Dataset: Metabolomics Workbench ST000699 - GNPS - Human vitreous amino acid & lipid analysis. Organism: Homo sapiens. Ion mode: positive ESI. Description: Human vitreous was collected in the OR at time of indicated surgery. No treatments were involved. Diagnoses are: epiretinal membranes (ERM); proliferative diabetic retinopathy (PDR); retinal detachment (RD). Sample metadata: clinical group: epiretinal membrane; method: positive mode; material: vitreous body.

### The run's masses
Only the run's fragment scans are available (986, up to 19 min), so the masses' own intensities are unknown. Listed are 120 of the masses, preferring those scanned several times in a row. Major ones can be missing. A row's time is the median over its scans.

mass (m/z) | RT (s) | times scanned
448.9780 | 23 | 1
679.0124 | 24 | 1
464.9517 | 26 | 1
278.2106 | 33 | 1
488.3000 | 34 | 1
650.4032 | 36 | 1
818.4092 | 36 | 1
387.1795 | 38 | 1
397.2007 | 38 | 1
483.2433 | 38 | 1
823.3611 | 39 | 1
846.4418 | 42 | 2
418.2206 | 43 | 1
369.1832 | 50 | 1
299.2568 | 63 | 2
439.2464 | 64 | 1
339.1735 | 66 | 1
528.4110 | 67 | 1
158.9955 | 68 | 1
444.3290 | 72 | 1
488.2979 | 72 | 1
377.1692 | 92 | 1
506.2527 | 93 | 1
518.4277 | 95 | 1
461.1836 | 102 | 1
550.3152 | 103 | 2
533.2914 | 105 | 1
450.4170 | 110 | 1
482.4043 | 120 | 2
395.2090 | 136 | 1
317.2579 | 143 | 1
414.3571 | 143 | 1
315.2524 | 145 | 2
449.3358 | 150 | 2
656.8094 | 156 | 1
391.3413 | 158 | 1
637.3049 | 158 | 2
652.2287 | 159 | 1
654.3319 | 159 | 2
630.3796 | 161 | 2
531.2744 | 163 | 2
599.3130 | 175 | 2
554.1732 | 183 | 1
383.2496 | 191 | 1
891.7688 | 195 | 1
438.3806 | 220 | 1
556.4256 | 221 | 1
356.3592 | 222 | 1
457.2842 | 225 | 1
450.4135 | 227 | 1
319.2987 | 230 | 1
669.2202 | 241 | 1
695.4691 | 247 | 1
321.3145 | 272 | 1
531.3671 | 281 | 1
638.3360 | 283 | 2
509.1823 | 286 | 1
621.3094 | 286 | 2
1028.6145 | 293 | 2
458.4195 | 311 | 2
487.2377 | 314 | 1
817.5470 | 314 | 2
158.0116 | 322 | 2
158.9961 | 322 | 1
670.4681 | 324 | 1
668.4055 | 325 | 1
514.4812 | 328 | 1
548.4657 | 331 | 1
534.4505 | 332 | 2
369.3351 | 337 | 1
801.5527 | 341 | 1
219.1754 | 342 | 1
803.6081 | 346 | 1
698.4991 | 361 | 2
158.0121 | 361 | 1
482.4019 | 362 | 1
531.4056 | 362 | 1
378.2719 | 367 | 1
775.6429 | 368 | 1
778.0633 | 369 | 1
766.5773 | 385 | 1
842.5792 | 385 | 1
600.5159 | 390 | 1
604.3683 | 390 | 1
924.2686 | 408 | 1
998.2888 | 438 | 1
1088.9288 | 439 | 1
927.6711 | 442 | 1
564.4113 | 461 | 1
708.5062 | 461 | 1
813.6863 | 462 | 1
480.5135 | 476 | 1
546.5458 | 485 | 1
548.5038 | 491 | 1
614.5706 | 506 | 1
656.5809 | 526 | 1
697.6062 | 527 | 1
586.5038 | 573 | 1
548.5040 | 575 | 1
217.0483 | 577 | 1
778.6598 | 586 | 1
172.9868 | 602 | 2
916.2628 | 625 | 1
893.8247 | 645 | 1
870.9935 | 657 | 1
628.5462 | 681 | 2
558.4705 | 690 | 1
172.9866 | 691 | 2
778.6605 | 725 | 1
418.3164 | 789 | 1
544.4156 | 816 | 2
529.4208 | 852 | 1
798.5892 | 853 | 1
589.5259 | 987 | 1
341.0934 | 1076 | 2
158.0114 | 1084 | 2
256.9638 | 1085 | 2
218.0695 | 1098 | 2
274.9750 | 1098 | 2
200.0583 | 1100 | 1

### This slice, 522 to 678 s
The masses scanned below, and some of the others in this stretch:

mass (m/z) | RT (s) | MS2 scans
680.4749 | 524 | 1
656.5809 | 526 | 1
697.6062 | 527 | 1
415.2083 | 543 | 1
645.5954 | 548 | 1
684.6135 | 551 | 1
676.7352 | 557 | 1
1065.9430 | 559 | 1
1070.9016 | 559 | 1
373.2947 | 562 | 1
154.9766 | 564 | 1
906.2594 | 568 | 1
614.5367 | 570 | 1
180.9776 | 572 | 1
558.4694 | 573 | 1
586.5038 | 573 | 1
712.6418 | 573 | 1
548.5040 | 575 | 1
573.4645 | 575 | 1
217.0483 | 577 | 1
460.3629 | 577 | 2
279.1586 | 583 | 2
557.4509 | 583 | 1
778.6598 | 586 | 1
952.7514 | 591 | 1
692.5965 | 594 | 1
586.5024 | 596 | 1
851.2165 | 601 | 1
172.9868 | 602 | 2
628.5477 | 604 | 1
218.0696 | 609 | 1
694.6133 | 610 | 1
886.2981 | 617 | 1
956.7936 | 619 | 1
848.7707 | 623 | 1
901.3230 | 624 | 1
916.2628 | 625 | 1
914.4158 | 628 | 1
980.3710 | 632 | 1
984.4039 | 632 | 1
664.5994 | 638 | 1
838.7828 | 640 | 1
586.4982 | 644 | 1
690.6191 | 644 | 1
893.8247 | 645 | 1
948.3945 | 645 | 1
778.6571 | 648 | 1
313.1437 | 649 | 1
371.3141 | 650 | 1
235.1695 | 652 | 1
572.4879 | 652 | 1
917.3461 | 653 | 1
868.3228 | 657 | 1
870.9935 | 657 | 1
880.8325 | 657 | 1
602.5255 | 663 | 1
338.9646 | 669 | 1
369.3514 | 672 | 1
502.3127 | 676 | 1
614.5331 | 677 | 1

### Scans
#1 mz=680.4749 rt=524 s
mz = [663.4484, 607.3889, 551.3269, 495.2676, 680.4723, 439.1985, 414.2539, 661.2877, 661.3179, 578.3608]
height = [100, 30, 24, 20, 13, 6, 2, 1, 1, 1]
Composition C42H67NO4P+; not identified further.

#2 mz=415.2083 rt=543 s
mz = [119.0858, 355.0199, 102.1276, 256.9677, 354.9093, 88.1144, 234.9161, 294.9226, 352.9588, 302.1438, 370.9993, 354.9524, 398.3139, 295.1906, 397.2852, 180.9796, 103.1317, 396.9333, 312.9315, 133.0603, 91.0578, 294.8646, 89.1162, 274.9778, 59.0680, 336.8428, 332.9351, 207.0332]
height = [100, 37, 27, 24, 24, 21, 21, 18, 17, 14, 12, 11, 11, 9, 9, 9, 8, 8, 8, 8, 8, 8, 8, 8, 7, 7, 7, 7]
Low-mass fragments fit 119.0858 C9H11+, 102.1276 C6H16N+.

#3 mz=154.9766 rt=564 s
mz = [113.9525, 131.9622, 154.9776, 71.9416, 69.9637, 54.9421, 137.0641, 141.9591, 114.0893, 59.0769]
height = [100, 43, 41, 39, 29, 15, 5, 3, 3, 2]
Reads as inorganic or metal-containing ion. Confidence 0.80.

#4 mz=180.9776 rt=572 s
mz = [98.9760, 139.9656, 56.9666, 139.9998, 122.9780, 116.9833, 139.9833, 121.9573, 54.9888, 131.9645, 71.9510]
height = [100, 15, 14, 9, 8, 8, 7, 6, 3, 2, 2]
Reads as inorganic or metal-containing ion. Confidence 0.80.

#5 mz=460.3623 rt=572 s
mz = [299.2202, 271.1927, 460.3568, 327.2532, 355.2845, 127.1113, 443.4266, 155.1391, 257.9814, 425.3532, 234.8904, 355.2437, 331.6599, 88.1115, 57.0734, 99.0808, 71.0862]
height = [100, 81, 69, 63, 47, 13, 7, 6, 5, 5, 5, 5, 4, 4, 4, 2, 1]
Candidate ion formulas, none certain: C25H50NO6+, score 0.53. Under C25H50NO6+: assigned product ions: 327.2532 C19H35O4+, 299.2202 C17H31O4+.

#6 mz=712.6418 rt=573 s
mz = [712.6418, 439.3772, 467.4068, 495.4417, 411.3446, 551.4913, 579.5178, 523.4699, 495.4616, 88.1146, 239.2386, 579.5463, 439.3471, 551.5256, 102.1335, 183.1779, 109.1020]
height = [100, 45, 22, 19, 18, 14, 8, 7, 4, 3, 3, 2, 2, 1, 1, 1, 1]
Composition C43H86NO6+; not identified further. Confidence 1.00.

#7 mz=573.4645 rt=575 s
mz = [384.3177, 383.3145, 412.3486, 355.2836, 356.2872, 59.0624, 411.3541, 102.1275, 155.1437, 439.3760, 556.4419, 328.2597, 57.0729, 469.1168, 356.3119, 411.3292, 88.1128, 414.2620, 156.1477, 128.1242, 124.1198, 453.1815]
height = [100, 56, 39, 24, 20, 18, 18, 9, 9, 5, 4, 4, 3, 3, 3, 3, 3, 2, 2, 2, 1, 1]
Low-mass fragments fit 155.1437 C10H19O+, 102.1275 C6H16N+.

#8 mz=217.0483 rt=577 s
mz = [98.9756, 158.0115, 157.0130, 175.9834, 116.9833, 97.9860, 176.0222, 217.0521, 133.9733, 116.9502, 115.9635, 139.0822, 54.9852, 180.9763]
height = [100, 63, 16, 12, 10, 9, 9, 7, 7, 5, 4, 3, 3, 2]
Likely calcium adduct ion: CaC4H14N2O4Na+. Confidence 0.58.

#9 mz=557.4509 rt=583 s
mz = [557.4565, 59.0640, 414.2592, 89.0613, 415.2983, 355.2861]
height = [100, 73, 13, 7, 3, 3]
Composition C31H61N2O6+; not identified further. This ion alone may not settle the call.

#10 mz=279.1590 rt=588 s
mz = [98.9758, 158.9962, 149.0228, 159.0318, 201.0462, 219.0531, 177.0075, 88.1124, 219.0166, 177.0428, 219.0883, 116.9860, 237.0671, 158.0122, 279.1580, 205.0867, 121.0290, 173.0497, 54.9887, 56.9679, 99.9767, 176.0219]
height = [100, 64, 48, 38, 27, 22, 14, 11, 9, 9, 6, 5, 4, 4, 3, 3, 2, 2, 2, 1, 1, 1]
Likely calcium adduct ion: CaC10H27N2O4+. Confidence 0.73.

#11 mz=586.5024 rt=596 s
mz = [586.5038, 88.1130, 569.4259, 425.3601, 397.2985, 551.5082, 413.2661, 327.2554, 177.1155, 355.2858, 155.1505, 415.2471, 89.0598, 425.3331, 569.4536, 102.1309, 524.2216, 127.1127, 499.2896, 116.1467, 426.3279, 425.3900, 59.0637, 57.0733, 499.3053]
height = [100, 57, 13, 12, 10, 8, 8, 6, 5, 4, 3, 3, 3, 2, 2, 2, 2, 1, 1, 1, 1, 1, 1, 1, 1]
Best ion formula, uncertain: C34H68NO6+. This scan alone may not settle the call. Confidence 0.89.

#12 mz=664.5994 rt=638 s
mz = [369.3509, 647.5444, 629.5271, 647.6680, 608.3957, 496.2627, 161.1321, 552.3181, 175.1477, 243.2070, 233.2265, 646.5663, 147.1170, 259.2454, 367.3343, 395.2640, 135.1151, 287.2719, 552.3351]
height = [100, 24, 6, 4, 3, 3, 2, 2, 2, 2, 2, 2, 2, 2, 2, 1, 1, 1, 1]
cholesteryl ester; CE 18:3; C45H74O2; [M+NH4]+. The chain is known only by its carbons and double bonds.

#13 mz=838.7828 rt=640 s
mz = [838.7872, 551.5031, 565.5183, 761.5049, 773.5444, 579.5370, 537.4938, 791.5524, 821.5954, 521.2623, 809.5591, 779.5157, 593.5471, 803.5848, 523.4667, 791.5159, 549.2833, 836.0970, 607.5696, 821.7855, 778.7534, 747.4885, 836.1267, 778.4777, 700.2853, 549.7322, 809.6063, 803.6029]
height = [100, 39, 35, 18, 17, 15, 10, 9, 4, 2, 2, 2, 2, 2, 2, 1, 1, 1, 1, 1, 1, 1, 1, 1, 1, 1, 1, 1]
triacylglycerol; TG 49:0; C52H100O6; [M+NH4]+. Only the total of carbons and double bonds is known.

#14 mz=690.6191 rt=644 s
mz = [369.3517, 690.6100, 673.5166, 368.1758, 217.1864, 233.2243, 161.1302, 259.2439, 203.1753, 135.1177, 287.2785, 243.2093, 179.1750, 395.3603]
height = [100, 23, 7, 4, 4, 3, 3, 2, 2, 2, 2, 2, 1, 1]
Level 3: CE 20:4 | C47H76O2 | [M+NH4]+. The chain is known only by its carbons and double bonds.

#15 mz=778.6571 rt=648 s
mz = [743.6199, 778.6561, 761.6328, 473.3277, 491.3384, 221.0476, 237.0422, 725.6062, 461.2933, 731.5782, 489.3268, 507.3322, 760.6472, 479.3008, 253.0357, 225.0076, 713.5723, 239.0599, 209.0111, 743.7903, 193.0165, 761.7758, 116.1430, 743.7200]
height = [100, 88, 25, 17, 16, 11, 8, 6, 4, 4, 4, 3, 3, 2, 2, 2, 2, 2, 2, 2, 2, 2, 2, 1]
Mass differences fit NH3 to 761.6328, H2O + NH3 to 743.6199.

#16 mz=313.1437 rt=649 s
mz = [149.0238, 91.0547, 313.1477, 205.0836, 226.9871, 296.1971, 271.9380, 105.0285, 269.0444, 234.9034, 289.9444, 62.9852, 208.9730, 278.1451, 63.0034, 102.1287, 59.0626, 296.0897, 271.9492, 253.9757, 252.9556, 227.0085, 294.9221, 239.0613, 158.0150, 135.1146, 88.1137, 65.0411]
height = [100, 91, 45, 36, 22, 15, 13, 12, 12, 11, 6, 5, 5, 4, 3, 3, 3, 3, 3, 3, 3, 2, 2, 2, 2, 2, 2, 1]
Best ion formula, uncertain: C19H21O4+. This spectrum alone may not be enough to confirm it. Confidence 0.66.
Chance of each structure for C19H20O4 [M+H]+:
- Benzyl butyl phthalate, CCCCOC(=O)c1ccccc1C(=O)OCc1ccccc1 (55%)
- something else (45%)

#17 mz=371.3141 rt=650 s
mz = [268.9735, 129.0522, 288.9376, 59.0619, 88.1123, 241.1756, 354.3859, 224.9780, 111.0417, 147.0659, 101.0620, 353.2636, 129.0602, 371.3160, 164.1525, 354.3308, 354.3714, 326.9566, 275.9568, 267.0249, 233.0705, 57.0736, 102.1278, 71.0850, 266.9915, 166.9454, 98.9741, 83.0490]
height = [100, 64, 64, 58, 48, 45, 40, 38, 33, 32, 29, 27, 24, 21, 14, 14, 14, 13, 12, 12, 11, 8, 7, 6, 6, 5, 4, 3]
Low-mass fragments fit 102.1278 C6H16N+, 88.1123 C5H14N+, 71.0850 C5H11+.

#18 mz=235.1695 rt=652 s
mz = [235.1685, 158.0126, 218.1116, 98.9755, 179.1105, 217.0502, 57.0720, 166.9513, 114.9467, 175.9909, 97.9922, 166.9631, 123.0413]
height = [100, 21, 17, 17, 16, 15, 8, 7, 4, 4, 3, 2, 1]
Best ion formula, uncertain: C15H23O2+. This spectrum alone may not be enough to confirm it.

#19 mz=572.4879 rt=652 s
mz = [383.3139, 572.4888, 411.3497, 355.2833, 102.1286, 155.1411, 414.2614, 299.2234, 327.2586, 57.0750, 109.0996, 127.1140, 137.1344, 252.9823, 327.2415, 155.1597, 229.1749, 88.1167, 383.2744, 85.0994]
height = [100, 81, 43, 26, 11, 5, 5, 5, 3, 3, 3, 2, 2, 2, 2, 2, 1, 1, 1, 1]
Composition C33H66NO6+; not identified further. Confidence 1.00. Likely class: Glycerolipids.

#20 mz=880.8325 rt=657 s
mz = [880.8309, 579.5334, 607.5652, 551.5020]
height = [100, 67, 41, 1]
C55H110NO6+; most likely C55H106O6 as [M+NH4]+. No structure assigned. Confidence 1.00.

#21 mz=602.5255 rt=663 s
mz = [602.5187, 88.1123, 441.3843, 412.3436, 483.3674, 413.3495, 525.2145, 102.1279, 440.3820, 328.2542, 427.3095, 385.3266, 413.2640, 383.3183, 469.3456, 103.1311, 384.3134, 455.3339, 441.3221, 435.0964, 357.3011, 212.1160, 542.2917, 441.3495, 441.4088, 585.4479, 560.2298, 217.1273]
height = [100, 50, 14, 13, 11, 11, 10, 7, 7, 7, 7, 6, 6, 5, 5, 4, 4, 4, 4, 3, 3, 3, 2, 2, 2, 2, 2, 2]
Low-mass fragments fit 102.1279 C6H16N+, 88.1123 C5H14N+.

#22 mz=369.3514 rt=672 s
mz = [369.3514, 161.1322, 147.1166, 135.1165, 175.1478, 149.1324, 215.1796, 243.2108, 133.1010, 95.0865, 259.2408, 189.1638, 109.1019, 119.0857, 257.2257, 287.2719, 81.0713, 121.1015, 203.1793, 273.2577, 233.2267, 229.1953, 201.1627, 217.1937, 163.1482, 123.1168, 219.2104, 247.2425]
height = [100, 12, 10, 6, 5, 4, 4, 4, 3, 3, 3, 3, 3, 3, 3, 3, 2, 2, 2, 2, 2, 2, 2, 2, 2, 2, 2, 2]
Assigned ions: 161.1322 C12H17+, 147.1166 C11H15+, 135.1165 C10H15+. Composition C27H45+; not identified further. Confidence 1.00.

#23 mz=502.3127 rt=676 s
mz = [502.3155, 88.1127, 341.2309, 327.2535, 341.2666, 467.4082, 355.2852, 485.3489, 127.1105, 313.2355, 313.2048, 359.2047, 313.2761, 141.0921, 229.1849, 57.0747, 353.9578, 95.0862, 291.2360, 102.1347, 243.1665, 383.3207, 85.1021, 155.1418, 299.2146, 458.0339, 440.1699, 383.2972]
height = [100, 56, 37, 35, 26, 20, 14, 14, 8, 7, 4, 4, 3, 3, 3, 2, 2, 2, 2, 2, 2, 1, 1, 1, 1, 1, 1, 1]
Low-mass fragments fit 141.0921 C8H13O2+, 88.1127 C5H14N+.

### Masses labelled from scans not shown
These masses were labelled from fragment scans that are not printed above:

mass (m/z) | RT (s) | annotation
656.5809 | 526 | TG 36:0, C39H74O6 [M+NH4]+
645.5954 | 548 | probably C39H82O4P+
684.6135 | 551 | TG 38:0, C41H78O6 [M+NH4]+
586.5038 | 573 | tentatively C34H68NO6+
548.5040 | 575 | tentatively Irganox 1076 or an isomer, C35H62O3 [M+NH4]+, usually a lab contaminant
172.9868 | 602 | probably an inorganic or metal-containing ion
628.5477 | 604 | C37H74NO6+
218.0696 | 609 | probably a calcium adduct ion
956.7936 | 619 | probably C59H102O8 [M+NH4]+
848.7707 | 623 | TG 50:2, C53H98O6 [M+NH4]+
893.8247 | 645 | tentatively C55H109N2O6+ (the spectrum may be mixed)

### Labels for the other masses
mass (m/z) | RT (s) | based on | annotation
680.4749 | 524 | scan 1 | probably C42H67NO4P+
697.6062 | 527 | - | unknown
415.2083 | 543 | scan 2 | unknown
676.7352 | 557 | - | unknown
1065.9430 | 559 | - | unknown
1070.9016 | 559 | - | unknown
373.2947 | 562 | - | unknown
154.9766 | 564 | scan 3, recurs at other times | probably an inorganic or metal-containing ion (perhaps background, or a peak's tail)
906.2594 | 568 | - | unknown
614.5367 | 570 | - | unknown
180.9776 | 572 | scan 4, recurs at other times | probably an inorganic or metal-containing ion (perhaps background, or a peak's tail)
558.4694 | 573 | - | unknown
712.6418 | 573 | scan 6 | C43H86NO6+
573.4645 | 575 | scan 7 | unknown
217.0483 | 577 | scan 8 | probably a calcium adduct ion
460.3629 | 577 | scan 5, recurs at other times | unknown (perhaps background, or a peak's tail)
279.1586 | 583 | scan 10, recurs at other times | probably a calcium adduct ion (perhaps background, or a peak's tail)
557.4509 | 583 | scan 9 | probably C31H61N2O6+
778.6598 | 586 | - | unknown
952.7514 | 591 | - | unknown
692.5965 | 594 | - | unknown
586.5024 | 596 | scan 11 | tentatively C34H68NO6+
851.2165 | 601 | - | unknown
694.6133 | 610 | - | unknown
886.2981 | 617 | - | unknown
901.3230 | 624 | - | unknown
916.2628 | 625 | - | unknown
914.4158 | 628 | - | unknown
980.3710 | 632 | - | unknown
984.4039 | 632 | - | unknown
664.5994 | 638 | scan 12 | CE 18:3, C45H74O2 [M+NH4]+
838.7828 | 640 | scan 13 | TG 49:0, C52H100O6 [M+NH4]+
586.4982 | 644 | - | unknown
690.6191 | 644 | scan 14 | CE 20:4, C47H76O2 [M+NH4]+
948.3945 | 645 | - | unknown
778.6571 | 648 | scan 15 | unknown
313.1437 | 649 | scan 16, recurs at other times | tentatively C19H21O4+ (perhaps background, or a peak's tail)
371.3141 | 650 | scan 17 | unknown
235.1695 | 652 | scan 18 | tentatively C15H23O2+
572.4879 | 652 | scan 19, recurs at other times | C33H66NO6+ (perhaps background, or a peak's tail)
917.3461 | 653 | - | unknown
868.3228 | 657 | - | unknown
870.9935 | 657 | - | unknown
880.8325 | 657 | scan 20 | probably C55H106O6 [M+NH4]+
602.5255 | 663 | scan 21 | unknown
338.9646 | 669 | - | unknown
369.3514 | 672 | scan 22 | C27H45+
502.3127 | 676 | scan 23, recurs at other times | unknown (perhaps background, or a peak's tail)
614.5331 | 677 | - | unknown